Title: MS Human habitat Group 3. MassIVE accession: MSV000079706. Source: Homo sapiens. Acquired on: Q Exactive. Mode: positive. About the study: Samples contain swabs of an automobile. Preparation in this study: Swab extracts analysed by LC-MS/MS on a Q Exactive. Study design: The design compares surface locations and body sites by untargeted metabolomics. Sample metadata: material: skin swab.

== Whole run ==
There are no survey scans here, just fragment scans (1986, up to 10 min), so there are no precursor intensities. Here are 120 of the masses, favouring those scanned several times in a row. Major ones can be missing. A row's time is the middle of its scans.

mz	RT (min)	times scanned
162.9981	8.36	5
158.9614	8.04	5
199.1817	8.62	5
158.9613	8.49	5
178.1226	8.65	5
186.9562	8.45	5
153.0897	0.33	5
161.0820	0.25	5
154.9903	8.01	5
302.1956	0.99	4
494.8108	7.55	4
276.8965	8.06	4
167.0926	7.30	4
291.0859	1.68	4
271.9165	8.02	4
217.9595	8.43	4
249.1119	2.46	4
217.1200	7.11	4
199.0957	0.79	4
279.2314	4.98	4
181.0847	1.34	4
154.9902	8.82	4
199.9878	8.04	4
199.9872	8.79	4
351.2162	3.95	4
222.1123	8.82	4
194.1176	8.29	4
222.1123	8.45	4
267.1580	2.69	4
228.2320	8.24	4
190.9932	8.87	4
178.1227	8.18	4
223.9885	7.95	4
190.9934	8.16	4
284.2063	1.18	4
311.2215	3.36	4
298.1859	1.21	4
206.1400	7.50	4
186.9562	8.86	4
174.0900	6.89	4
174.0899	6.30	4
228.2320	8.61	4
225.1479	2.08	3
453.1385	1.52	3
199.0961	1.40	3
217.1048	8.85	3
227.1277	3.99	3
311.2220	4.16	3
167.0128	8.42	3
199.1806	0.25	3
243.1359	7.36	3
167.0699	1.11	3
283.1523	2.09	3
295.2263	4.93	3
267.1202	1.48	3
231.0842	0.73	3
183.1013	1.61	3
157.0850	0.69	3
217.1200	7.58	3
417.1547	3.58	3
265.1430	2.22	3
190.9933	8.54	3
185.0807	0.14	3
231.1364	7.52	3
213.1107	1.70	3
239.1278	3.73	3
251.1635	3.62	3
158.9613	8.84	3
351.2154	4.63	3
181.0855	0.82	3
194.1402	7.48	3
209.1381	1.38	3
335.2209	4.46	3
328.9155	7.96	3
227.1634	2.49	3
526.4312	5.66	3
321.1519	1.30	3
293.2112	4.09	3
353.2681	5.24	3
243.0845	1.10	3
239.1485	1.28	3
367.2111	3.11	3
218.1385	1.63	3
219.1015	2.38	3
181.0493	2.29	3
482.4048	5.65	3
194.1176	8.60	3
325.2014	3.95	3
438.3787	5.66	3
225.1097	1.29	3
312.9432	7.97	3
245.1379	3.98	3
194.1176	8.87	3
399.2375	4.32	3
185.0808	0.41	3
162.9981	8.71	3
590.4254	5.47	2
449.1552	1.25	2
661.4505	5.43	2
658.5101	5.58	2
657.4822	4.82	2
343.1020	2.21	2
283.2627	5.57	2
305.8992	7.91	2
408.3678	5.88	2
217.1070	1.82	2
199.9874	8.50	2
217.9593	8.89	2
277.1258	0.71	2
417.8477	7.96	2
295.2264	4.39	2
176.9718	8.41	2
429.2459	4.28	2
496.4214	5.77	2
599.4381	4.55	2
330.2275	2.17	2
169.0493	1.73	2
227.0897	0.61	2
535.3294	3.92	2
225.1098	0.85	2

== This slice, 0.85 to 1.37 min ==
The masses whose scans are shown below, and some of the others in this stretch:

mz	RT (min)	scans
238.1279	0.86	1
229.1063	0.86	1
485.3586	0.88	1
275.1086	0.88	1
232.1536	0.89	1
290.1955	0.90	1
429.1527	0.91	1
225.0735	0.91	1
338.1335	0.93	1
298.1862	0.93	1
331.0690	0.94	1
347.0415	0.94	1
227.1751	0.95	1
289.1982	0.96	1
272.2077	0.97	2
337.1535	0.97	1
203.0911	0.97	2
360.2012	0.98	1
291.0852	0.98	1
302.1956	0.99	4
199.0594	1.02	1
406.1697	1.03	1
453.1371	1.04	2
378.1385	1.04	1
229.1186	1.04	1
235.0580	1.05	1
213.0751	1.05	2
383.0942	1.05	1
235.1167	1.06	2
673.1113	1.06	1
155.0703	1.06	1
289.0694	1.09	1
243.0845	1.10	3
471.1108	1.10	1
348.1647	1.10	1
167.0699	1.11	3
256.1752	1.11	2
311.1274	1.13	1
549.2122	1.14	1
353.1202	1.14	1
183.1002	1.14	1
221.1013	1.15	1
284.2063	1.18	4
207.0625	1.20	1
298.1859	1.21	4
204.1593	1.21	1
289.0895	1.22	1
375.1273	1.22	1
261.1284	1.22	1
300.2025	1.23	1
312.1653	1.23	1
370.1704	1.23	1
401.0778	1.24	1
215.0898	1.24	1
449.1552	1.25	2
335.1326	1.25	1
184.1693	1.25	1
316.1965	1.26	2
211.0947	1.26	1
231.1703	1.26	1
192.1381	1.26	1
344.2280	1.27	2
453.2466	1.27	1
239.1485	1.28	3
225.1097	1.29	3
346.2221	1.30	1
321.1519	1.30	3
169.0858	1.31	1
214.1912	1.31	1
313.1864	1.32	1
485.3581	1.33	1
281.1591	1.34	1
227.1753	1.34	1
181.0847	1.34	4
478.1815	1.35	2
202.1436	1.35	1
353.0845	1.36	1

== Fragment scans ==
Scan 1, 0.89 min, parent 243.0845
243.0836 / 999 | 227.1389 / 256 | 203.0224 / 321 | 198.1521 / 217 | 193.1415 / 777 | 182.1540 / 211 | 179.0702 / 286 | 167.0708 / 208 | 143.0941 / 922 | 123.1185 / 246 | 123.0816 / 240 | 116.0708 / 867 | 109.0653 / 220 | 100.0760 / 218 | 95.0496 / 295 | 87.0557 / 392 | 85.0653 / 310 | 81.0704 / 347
Tentative composition C9H16NaO6+. Another ion of the same compound would help confirm this. Much of the strong signal is not assigned to this ion.

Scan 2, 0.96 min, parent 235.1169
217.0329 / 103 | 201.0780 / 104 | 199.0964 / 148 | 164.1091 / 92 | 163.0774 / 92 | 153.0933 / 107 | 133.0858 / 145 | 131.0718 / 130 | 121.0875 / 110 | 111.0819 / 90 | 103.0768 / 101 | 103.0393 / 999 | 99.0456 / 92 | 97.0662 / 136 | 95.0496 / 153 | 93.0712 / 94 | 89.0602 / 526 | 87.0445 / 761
Tentative composition C10H19O6+. Estimated probability 0.65.
Fragment ions:
87.0445 C4H7O2+
89.0602 C4H9O2+
95.0496 C6H7O+
103.0393 C4H7O3+
199.0964 C10H15O4+ (loss of 2 H2O)

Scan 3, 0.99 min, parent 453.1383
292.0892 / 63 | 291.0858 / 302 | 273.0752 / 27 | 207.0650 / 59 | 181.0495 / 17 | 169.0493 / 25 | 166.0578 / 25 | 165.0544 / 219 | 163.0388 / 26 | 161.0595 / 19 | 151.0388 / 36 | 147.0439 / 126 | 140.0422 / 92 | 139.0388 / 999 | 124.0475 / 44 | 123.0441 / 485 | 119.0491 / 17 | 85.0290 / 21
[M+H]+ of C21H24O11; a weak lead is Catechin 7-O-glucopyranoside, OCC1OC(Oc2cc(O)c3c(c2)OC(c2ccc(O)c(O)c2)C(O)C3)C(O)C(O)C1O or something close to it. Estimated probability 0.50. Class: Flavonoids.
Fragment ions:
123.0441 C7H7O2+
139.0388 C7H7O3+
147.0439 C9H7O2+
165.0544 C9H9O3+
207.0650 C11H11O4+
291.0858 C15H15O6+

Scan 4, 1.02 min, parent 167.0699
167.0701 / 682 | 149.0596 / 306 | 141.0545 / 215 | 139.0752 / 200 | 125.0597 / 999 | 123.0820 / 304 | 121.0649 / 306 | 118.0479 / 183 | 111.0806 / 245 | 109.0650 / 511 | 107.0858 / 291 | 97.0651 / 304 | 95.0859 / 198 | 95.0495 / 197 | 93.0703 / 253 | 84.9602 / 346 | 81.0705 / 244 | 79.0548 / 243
Likely formula C9H10O3 ([M+H]+, ion C9H11O3+). Estimated probability 0.85.
Chance of each structure for C9H10O3 [M+H]+:
3-(4-hydroxyphenyl)propionic acid, O=C(O)CCc1ccc(O)cc1 7%
methyl 4-hydroxyphenylacetate, COC(=O)Cc1ccc(O)cc1 4%
3-methoxy-1,3-dihydro-2-benzofuran-1-ol, COC1OC(O)c2ccccc21 4%
something else 85%
Fragment ions:
79.0548 C6H7+ (loss of C3H4O3)
81.0705 C6H9+ (loss of C3H2O3)
93.0703 C7H9+ (loss of C2H2O3)
95.0495 C6H7O+ (loss of C3H4O2)
95.0859 C7H11+ (loss of C2O3)
97.0651 C6H9O+ (loss of C3H2O2)
109.0650 C7H9O+ (loss of C2H2O2)
111.0806 C7H11O+ (loss of C2O2)
121.0649 C8H9O+ (loss of CH2O2)
125.0597 C7H9O2+ (loss of C2H2O)
139.0752 C8H11O2+ (loss of CO)
141.0545 C7H9O3+ (loss of C2H2)
149.0596 C9H9O2+ (loss of H2O)
167.0701 C9H11O3+ precursor

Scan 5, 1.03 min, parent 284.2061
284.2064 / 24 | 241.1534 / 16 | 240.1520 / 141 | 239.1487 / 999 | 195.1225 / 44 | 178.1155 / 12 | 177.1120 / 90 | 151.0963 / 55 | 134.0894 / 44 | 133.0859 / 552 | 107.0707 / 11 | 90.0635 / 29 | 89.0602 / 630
[M+NH4]+ of C12H26O6; best candidate, uncertain: 3,6,9,12,15-Pentaoxaheptadecan-1-ol, CCOCCOCCOCCOCCOCCO. Estimated probability 0.55. Class: Organooxygen compounds.
Chance of each structure for C12H26O6 [M+NH4]+:
3,6,9,12,15-Pentaoxaheptadecan-1-ol, CCOCCOCCOCCOCCOCCO 55%
something else 45%
Fragment ions:
89.0602 C4H9O2+
151.0963 C6H15O4+
195.1225 C8H19O5+ (loss of C4H11NO)
239.1487 C10H23O6+ (loss of C2H7N)
284.2064 C12H30NO6+ precursor

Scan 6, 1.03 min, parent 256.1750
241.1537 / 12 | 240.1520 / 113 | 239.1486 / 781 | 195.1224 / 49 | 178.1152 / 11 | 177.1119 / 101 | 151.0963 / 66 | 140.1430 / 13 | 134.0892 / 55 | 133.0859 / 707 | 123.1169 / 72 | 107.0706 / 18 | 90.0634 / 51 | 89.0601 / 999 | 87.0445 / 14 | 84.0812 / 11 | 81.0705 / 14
pentaethylene glycol, OCCOCCOCCOCCOCCO; C10H22O6, [M+NH4]+. No standard was run. Estimated probability 0.91. Class: Organooxygen compounds.
Chance of each structure for C10H22O6 [M+NH4]+:
pentaethylene glycol, OCCOCCOCCOCCOCCO 91%
something else 9%
Fragment ions:
89.0601 C4H9O2+ (piece *CCOCCO)
123.1169 C9H15+
151.0963 C6H15O4+ (piece *OCCOCCOCCO)
177.1119 C8H17O4+ (piece *CCOCCOCCOCCO)
195.1224 C8H19O5+ (piece *OCCOCCOCCOCCO)
239.1486 C10H23O6+ (loss of NH3)

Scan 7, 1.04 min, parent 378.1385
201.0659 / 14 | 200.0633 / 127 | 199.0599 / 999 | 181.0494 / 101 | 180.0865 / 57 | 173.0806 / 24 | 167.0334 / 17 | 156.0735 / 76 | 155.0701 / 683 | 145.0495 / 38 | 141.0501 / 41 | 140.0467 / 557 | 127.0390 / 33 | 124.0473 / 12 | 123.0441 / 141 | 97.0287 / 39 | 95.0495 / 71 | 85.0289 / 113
[M+NH4]+ of C15H20O10: Glucosyringic acid, COc1cc(C(=O)O)cc(OC)c1OC1OC(CO)C(O)C(O)C1O, or an isomer much like it. Estimated probability 0.94. Class: Tannins.
Chance of each structure for C15H20O10 [M+NH4]+:
Glucosyringic acid, COc1cc(C(=O)O)cc(OC)c1OC1OC(CO)C(O)C(O)C1O 40%
Benzoic acid + 1O, 2MeO, O-Hex, COc1cc(C(=O)OC2OC(CO)C(O)C(O)C2O)cc(OC)c1O 12%
something else 48%
Fragment ions:
85.0289 C4H5O2+
95.0495 C6H7O+
123.0441 C7H7O2+
140.0467 C7H8O3+•
155.0701 C8H11O3+
180.0865 C6H14NO5+
181.0494 C9H9O4+
199.0599 C9H11O5+

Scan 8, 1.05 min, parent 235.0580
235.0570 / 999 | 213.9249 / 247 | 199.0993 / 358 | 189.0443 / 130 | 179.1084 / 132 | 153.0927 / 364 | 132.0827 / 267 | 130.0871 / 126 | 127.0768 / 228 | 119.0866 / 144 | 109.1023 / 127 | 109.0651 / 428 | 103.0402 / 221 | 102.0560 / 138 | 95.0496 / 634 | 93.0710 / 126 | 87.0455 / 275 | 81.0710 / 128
Tentative composition C10H12NaO5+. Another ion of the same compound would help confirm this.

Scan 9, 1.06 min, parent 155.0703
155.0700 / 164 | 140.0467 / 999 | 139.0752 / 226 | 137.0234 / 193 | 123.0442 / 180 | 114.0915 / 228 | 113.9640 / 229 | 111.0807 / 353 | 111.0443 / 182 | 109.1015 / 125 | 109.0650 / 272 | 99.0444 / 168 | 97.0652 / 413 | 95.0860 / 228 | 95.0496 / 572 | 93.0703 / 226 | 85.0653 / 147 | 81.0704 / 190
The ion is C8H11O3+. Possibly formed in the source. Estimated probability 1.00.
Fragment ions:
81.0704 C6H9+ (loss of C2H2O3)
85.0653 C5H9O+ (loss of C3H2O2)
93.0703 C7H9+ (loss of CH2O3)
95.0496 C6H7O+ (loss of C2H4O2)
97.0652 C6H9O+ (loss of C2H2O2)
99.0444 C5H7O2+ (loss of C3H4O)
109.0650 C7H9O+ (loss of CH2O2)
111.0443 C6H7O2+ (loss of C2H4O)
111.0807 C7H11O+ (loss of CO2)
123.0442 C7H7O2+ (loss of CH4O)
140.0467 C7H8O3+•
155.0700 C8H11O3+ precursor

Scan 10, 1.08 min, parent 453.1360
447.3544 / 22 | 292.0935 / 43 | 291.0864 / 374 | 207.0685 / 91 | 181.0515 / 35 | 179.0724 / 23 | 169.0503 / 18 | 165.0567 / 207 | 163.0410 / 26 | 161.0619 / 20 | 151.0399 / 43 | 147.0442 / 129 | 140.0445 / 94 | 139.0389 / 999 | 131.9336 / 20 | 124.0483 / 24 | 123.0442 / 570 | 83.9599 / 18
[M+H]+ of C21H24O11; a weak lead is Catechin 7-O-glucopyranoside, OCC1OC(Oc2cc(O)c3c(c2)OC(c2ccc(O)c(O)c2)C(O)C3)C(O)C(O)C1O or something close to it. Estimated probability 0.50. Class: Flavonoids.
Fragment ions:
123.0442 C7H7O2+
139.0389 C7H7O3+
147.0442 C9H7O2+
151.0399 C8H7O3+
291.0864 C15H15O6+

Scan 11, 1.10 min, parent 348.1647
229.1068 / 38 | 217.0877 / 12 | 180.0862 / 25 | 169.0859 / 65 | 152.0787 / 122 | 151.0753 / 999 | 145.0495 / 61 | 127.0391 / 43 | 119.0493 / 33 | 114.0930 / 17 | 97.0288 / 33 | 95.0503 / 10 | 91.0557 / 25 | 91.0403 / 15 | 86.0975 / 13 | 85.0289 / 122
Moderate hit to Homovanillyl alcohol 4-O-glucoside, COc1cc(CCO)ccc1OC1OC(CO)C(O)C(O)C1O; C15H22O8 as [M+NH4]+. The formula is firmer than the structure. Class: Organooxygen compounds.
Fragment ions:
85.0289 C4H5O2+
119.0493 C8H7O+
145.0495 C6H9O4+
151.0753 C9H11O2+
169.0859 C9H13O3+
229.1068 C11H17O5+

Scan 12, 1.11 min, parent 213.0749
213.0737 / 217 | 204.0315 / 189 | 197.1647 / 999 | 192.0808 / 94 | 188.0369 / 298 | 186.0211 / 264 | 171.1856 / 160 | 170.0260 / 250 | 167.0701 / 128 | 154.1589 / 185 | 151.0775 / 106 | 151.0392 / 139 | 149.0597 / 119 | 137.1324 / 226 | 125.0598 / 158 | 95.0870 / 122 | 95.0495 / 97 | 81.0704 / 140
The ion is C10H13O5+. This scan alone may not settle the call. Much of the strong signal is not assigned to this ion.

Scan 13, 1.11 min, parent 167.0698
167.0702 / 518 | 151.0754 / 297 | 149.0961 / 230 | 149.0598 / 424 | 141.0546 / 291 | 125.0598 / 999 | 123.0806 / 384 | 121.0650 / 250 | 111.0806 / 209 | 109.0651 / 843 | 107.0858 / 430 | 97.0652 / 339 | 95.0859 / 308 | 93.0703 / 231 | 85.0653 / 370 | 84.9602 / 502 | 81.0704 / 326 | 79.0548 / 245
The ion is C9H11O3+. Estimated probability 1.00.
Fragment ions:
79.0548 C6H7+ (loss of C3H4O3)
81.0704 C6H9+ (loss of C3H2O3)
85.0653 C5H9O+ (loss of C4H2O2)
93.0703 C7H9+ (loss of C2H2O3)
95.0859 C7H11+ (loss of C2O3)
97.0652 C6H9O+ (loss of C3H2O2)
109.0651 C7H9O+ (loss of C2H2O2)
111.0806 C7H11O+ (loss of C2O2)
121.0650 C8H9O+ (loss of CH2O2)
123.0806 C8H11O+ (loss of CO2)
125.0598 C7H9O2+ (loss of C2H2O)
141.0546 C7H9O3+ (loss of C2H2)
149.0598 C9H9O2+ (loss of H2O)
167.0702 C9H11O3+ precursor

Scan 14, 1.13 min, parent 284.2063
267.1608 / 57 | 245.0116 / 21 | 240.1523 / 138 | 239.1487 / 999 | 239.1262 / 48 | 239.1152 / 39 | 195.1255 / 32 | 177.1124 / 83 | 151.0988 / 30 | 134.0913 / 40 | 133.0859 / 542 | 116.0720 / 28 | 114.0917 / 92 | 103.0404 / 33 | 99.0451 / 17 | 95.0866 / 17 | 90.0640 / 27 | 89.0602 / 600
[M+NH4]+ of C12H26O6; best candidate, uncertain: 3,6,9,12,15-Pentaoxaheptadecan-1-ol, CCOCCOCCOCCOCCOCCO. Estimated probability 0.53. Class: Organooxygen compounds.
Chance of each structure for C12H26O6 [M+NH4]+:
3,6,9,12,15-Pentaoxaheptadecan-1-ol, CCOCCOCCOCCOCCOCCO 53%
something else 47%
Fragment ions:
89.0602 C4H9O2+
239.1487 C10H23O6+ (loss of C2H7N)

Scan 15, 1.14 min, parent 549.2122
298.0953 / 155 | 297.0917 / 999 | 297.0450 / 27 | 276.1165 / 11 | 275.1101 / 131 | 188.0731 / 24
No annotation.

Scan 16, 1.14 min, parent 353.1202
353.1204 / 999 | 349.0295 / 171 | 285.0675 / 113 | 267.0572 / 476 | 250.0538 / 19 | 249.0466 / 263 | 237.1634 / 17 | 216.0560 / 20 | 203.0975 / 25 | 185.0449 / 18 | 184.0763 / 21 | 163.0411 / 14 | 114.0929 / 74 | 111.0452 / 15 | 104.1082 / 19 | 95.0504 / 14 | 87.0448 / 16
Appears at about the same time as scan 11, and together they fit one molecule, C15H22O8, as [M+NH4]+ there and [M+Na]+ here. The ion is then C15H22NaO8+.

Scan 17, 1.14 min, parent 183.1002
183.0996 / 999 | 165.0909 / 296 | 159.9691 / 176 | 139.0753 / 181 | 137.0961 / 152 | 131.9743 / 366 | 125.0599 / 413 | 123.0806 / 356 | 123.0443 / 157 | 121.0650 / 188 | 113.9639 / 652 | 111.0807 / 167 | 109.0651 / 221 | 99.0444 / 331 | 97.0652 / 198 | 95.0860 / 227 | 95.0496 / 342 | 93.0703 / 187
Losses from the precursor: H2O to 165.0909, CH2O2 to 137.0961, C2H4O2 to 123.0806. Low-mass fragments fit 137.0961 C9H13O+, 125.0599 C7H9O2+, 123.0806 C8H11O+, 123.0443 C7H7O2+, 121.0650 C8H9O+, 111.0807 C7H11O+, 109.0651 C7H9O+, 99.0444 C5H7O2+, 97.0652 C6H9O+, 95.0860 C7H11+, 95.0496 C6H7O+, 93.0703 C7H9+.

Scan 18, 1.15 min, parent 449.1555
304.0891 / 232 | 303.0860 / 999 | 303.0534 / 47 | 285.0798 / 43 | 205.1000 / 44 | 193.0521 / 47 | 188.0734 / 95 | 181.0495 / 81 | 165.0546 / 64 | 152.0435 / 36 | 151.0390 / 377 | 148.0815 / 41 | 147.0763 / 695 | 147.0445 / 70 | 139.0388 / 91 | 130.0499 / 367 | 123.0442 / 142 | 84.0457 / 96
Likely formula C21H24N2O9 ([M+H]+, ion C21H25N2O9+). Estimated probability 0.88.
Chance of each structure for C21H24N2O9 [M+H]+:
NC(=O)CCC(NCc1c(O)cc(O)c2c1OC(c1ccc(O)c(O)c1)C(O)C2)C(=O)O (in silico) 15%
something else 85%
Fragment ions:
123.0442 C7H7O2+
130.0499 C5H8NO3+
139.0388 C7H7O3+
147.0445 C9H7O2+
147.0763 C5H11N2O3+
151.0390 C8H7O3+
165.0546 C9H9O3+
181.0495 C9H9O4+
303.0860 C16H15O6+

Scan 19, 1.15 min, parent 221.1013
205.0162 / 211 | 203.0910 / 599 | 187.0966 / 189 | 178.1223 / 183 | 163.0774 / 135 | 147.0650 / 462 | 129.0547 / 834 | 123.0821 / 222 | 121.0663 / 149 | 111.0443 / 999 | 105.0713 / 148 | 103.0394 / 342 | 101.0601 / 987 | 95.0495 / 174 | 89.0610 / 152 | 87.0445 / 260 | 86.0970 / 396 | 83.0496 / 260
Losses from the precursor: H2O to 203.0910. Low-mass fragments fit 129.0547 C6H9O3+, 103.0394 C4H7O3+, 101.0601 C5H9O2+, 95.0495 C6H7O+, 87.0445 C4H7O2+, 86.0970 C5H12N+, 83.0496 C5H7O+.

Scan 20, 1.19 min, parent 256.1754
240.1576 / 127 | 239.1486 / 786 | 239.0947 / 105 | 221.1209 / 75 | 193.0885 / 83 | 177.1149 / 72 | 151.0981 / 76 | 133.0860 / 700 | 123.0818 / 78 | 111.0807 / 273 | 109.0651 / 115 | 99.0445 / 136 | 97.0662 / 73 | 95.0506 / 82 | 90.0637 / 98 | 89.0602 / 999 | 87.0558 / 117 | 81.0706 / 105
[M+NH4]+ of C10H22O6; best candidate, uncertain: pentaethylene glycol, OCCOCCOCCOCCOCCO. Estimated probability 0.52.
Chance of each structure for C10H22O6 [M+NH4]+:
pentaethylene glycol, OCCOCCOCCOCCOCCO 52%
something else 48%
Fragment ions:
81.0706 C6H9+
89.0602 C4H9O2+
99.0445 C5H7O2+
109.0651 C7H9O+
111.0807 C7H11O+
239.1486 C10H23O6+ (loss of NH3)

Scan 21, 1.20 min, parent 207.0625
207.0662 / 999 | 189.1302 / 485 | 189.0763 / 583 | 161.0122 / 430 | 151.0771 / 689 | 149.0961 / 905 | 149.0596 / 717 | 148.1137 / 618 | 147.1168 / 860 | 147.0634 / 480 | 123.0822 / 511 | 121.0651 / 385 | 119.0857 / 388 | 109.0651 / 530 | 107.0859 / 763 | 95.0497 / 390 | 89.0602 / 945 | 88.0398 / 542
Low-mass fragments fit 121.0651 C8H9O+, 109.0651 C7H9O+, 107.0859 C8H11+, 95.0497 C6H7O+, 89.0602 C4H9O2+, 88.0398 C3H6NO2+.

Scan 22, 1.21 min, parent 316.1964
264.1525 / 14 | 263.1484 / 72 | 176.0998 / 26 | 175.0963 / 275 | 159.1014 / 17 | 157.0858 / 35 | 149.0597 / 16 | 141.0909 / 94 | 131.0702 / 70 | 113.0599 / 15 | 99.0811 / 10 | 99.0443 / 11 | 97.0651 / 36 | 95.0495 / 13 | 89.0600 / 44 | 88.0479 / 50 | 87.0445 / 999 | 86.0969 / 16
Tentative composition C12H30NO8+. Estimated probability 0.66.
Fragment ions:
87.0445 C4H7O2+
89.0600 C4H9O2+
131.0702 C6H11O3+
141.0909 C8H13O2+
263.1484 C12H23O6+ (loss of 2 H2O + NH3)

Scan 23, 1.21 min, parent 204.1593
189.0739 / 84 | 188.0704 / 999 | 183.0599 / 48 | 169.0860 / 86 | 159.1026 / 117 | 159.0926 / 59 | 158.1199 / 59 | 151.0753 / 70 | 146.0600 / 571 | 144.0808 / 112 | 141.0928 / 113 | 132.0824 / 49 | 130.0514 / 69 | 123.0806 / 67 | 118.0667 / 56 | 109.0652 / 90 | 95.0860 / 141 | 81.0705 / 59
Tentative composition C10H22NO3+. Much of the strong signal is not assigned to this ion.

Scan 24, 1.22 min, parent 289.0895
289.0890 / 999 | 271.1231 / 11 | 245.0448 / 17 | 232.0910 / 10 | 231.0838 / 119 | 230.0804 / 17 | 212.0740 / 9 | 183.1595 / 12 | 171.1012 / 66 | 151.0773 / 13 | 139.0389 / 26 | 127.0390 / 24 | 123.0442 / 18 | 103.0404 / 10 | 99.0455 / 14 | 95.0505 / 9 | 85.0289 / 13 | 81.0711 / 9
Tentative composition C10H18NaO8+. Another ion of the same compound would help confirm this. Estimated probability 0.67.
Fragment ions:
85.0289 C4H5O2+
123.0442 C7H7O2+
127.0390 C6H7O3+
139.0389 C7H7O3+
171.1012 C9H15O3+
231.0838 C8H16NaO6+ (loss of C2H2O2)
289.0890 C10H18NaO8+ precursor

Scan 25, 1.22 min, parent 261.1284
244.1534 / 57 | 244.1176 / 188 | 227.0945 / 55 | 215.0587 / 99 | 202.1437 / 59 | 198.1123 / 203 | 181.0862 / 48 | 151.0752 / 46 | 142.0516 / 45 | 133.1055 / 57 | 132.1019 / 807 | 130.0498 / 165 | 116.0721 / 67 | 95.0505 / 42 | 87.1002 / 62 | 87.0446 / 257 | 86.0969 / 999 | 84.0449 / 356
Low-mass fragments fit 132.1019 C6H14NO2+, 130.0498 C5H8NO3+, 87.0446 C4H7O2+, 86.0969 C5H12N+, 84.0449 C4H6NO+.

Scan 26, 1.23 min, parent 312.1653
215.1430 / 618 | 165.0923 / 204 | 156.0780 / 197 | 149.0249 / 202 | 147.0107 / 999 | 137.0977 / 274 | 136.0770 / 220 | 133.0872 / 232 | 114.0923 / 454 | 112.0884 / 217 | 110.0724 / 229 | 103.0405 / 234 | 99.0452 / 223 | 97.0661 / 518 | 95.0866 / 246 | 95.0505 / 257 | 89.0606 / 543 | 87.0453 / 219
Not annotated.

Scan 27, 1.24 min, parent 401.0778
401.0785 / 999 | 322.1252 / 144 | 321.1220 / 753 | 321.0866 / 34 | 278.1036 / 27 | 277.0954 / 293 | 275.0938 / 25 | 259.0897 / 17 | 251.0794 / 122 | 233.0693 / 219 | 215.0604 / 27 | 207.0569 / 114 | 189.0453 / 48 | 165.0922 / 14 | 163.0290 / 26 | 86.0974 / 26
Losses from the precursor: SO3 to 321.1220. Candidate ion formulas, none certain: C12H22N2O9PS+ 0.20; C19H17N2O6S+ 0.10; C17H18N2NaO6S+ 0.09.

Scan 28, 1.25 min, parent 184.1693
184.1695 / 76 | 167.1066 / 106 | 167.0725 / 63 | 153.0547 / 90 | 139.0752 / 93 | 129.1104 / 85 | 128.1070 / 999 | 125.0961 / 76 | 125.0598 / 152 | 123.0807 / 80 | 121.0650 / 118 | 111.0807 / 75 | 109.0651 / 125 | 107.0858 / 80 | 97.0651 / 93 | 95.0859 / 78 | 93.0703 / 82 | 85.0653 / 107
Likely formula C11H21NO ([M+H]+, ion C11H22NO+). Estimated probability 0.77.
Fragment ions:
85.0653 C5H9O+ (loss of C6H13N)
93.0703 C7H9+
95.0859 C7H11+ (loss of C4H11NO)
97.0651 C6H9O+ (loss of C5H13N)
107.0858 C8H11+
111.0807 C7H11O+ (loss of C4H11N)
125.0961 C8H13O+ (loss of C3H9N)
128.1070 C7H14NO+ (loss of C4H8)
184.1695 C11H22NO+ precursor

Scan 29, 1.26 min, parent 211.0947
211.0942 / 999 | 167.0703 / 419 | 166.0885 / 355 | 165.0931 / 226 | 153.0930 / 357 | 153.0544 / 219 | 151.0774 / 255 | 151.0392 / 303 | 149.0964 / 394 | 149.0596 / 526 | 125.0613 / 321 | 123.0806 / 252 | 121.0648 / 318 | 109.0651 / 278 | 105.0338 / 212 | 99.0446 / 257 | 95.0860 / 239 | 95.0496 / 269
Tentative composition C9H16NaO4+. The call may need more than this one scan.

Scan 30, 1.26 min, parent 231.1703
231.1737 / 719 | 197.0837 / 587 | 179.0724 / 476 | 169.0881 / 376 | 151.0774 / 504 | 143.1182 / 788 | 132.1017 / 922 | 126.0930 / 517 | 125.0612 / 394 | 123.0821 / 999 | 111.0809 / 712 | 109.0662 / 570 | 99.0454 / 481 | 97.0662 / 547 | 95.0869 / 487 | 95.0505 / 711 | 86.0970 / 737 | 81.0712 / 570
Tentative composition C11H23N2O3+.

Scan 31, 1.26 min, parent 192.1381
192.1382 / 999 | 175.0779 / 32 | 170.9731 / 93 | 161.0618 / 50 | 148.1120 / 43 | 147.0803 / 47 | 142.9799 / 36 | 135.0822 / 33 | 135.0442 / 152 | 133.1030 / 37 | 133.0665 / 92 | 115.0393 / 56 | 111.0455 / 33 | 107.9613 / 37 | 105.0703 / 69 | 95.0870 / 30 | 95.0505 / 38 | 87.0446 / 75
Tentative composition C12H18NO+. The call may need more than this one scan.

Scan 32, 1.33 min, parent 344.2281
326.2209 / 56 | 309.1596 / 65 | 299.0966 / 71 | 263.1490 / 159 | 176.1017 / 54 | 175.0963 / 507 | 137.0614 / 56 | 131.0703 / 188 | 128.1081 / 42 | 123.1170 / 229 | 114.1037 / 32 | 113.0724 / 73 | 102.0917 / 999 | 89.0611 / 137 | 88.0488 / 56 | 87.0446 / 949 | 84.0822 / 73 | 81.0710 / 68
The ion is C14H34NO8+. Estimated probability 0.95. Class: Organooxygen compounds. This scan alone may not settle the call.
Fragment ions:
87.0446 C4H7O2+
123.1170 C9H15+
131.0703 C6H11O3+
175.0963 C8H15O4+
263.1490 C12H23O6+

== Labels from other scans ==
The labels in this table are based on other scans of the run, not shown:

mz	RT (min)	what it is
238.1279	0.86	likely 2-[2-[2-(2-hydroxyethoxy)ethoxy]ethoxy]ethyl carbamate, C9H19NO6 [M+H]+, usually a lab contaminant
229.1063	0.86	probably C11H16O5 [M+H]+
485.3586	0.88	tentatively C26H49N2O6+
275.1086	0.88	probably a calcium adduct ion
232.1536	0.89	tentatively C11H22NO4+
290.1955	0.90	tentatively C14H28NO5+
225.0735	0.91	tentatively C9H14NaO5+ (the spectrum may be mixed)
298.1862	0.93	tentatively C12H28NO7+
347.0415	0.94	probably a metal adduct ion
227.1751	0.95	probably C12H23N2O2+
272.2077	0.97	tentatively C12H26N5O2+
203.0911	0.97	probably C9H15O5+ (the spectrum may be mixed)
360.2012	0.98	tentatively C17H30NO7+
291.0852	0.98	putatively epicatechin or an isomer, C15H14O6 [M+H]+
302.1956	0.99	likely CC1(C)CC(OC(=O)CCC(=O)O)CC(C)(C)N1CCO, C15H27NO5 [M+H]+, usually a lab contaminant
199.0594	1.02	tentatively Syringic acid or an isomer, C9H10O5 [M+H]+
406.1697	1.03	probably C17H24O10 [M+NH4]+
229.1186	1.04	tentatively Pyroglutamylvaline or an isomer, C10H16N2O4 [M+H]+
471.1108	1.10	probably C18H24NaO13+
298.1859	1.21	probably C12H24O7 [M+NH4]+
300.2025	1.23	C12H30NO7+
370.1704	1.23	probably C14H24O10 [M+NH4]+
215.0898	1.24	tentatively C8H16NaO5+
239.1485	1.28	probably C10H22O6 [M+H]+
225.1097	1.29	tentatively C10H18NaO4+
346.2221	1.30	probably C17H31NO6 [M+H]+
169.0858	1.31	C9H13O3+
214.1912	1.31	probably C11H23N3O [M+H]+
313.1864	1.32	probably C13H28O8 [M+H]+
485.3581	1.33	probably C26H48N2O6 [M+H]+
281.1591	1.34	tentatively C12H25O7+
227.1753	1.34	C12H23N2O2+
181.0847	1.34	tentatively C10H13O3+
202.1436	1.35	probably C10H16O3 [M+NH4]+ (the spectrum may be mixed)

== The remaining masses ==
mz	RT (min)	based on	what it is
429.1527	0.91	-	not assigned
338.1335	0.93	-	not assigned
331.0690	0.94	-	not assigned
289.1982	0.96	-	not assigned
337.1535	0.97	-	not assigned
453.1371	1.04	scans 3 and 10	tentatively Catechin 7-O-glucopyranoside or an isomer, C21H24O11 [M+H]+
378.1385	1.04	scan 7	Glucosyringic acid or an isomer, C15H20O10 [M+NH4]+
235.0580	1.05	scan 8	tentatively C10H12NaO5+
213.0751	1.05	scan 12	probably C10H13O5+ (the spectrum may be mixed)
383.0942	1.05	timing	probably [M+Na]+ of the molecule that gives 378.1385 (Glucosyringic acid or an isomer)
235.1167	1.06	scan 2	tentatively C10H19O6+
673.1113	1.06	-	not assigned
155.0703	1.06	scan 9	C8H11O3+
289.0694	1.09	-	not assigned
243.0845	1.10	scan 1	tentatively C9H16NaO6+ (the spectrum may be mixed)
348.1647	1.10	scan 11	tentatively Homovanillyl alcohol 4-O-glucoside or an isomer, C15H22O8 [M+NH4]+
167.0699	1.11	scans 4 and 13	probably C9H10O3 [M+H]+
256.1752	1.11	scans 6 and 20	pentaethylene glycol, C10H22O6 [M+NH4]+, usually a lab contaminant
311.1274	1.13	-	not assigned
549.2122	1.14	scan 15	not assigned
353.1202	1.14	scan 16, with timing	probably [M+Na]+ of the molecule that gives 348.1647 (tentatively Homovanillyl alcohol 4-O-glucoside or an isomer)
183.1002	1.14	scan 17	not assigned
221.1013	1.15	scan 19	not assigned
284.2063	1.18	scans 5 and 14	tentatively 3,6,9,12,15-Pentaoxaheptadecan-1-ol, C12H26O6 [M+NH4]+, usually a lab contaminant
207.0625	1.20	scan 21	not assigned
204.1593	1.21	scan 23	tentatively C10H22NO3+ (the spectrum may be mixed)
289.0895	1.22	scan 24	tentatively C10H18NaO8+
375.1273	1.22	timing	probably [M+Na]+ of the molecule that gives 370.1704 (C14H24O10)
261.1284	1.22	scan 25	not assigned
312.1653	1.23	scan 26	not assigned
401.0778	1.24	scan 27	not assigned
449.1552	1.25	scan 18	probably C21H24N2O9 [M+H]+
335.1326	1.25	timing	probably [M+H-H2O]+ of the molecule that gives 370.1704 (C14H24O10)
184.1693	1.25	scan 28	probably C11H21NO [M+H]+
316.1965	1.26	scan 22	tentatively C12H30NO8+
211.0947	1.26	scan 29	tentatively C9H16NaO4+
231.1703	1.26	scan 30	tentatively C11H23N2O3+
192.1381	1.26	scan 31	tentatively C12H18NO+
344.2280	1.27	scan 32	probably C14H34NO8+
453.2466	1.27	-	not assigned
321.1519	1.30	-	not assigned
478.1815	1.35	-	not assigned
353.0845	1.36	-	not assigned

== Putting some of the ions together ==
- At 1.04 min, 2 masses probably come from one molecule, Glucosyringic acid or an isomer (C15H20O10): 378.1385 [M+NH4]+ and 383.0942 [M+Na]+.
- At 1.10 min, 2 masses probably come from one molecule, tentatively Homovanillyl alcohol 4-O-glucoside or an isomer (C15H22O8): 348.1647 [M+NH4]+ and 353.1202 [M+Na]+.
- At 1.23 min, 3 masses probably come from one molecule, C14H24O10: 370.1704 [M+NH4]+, 375.1273 [M+Na]+ and 335.1326 [M+H-H2O]+.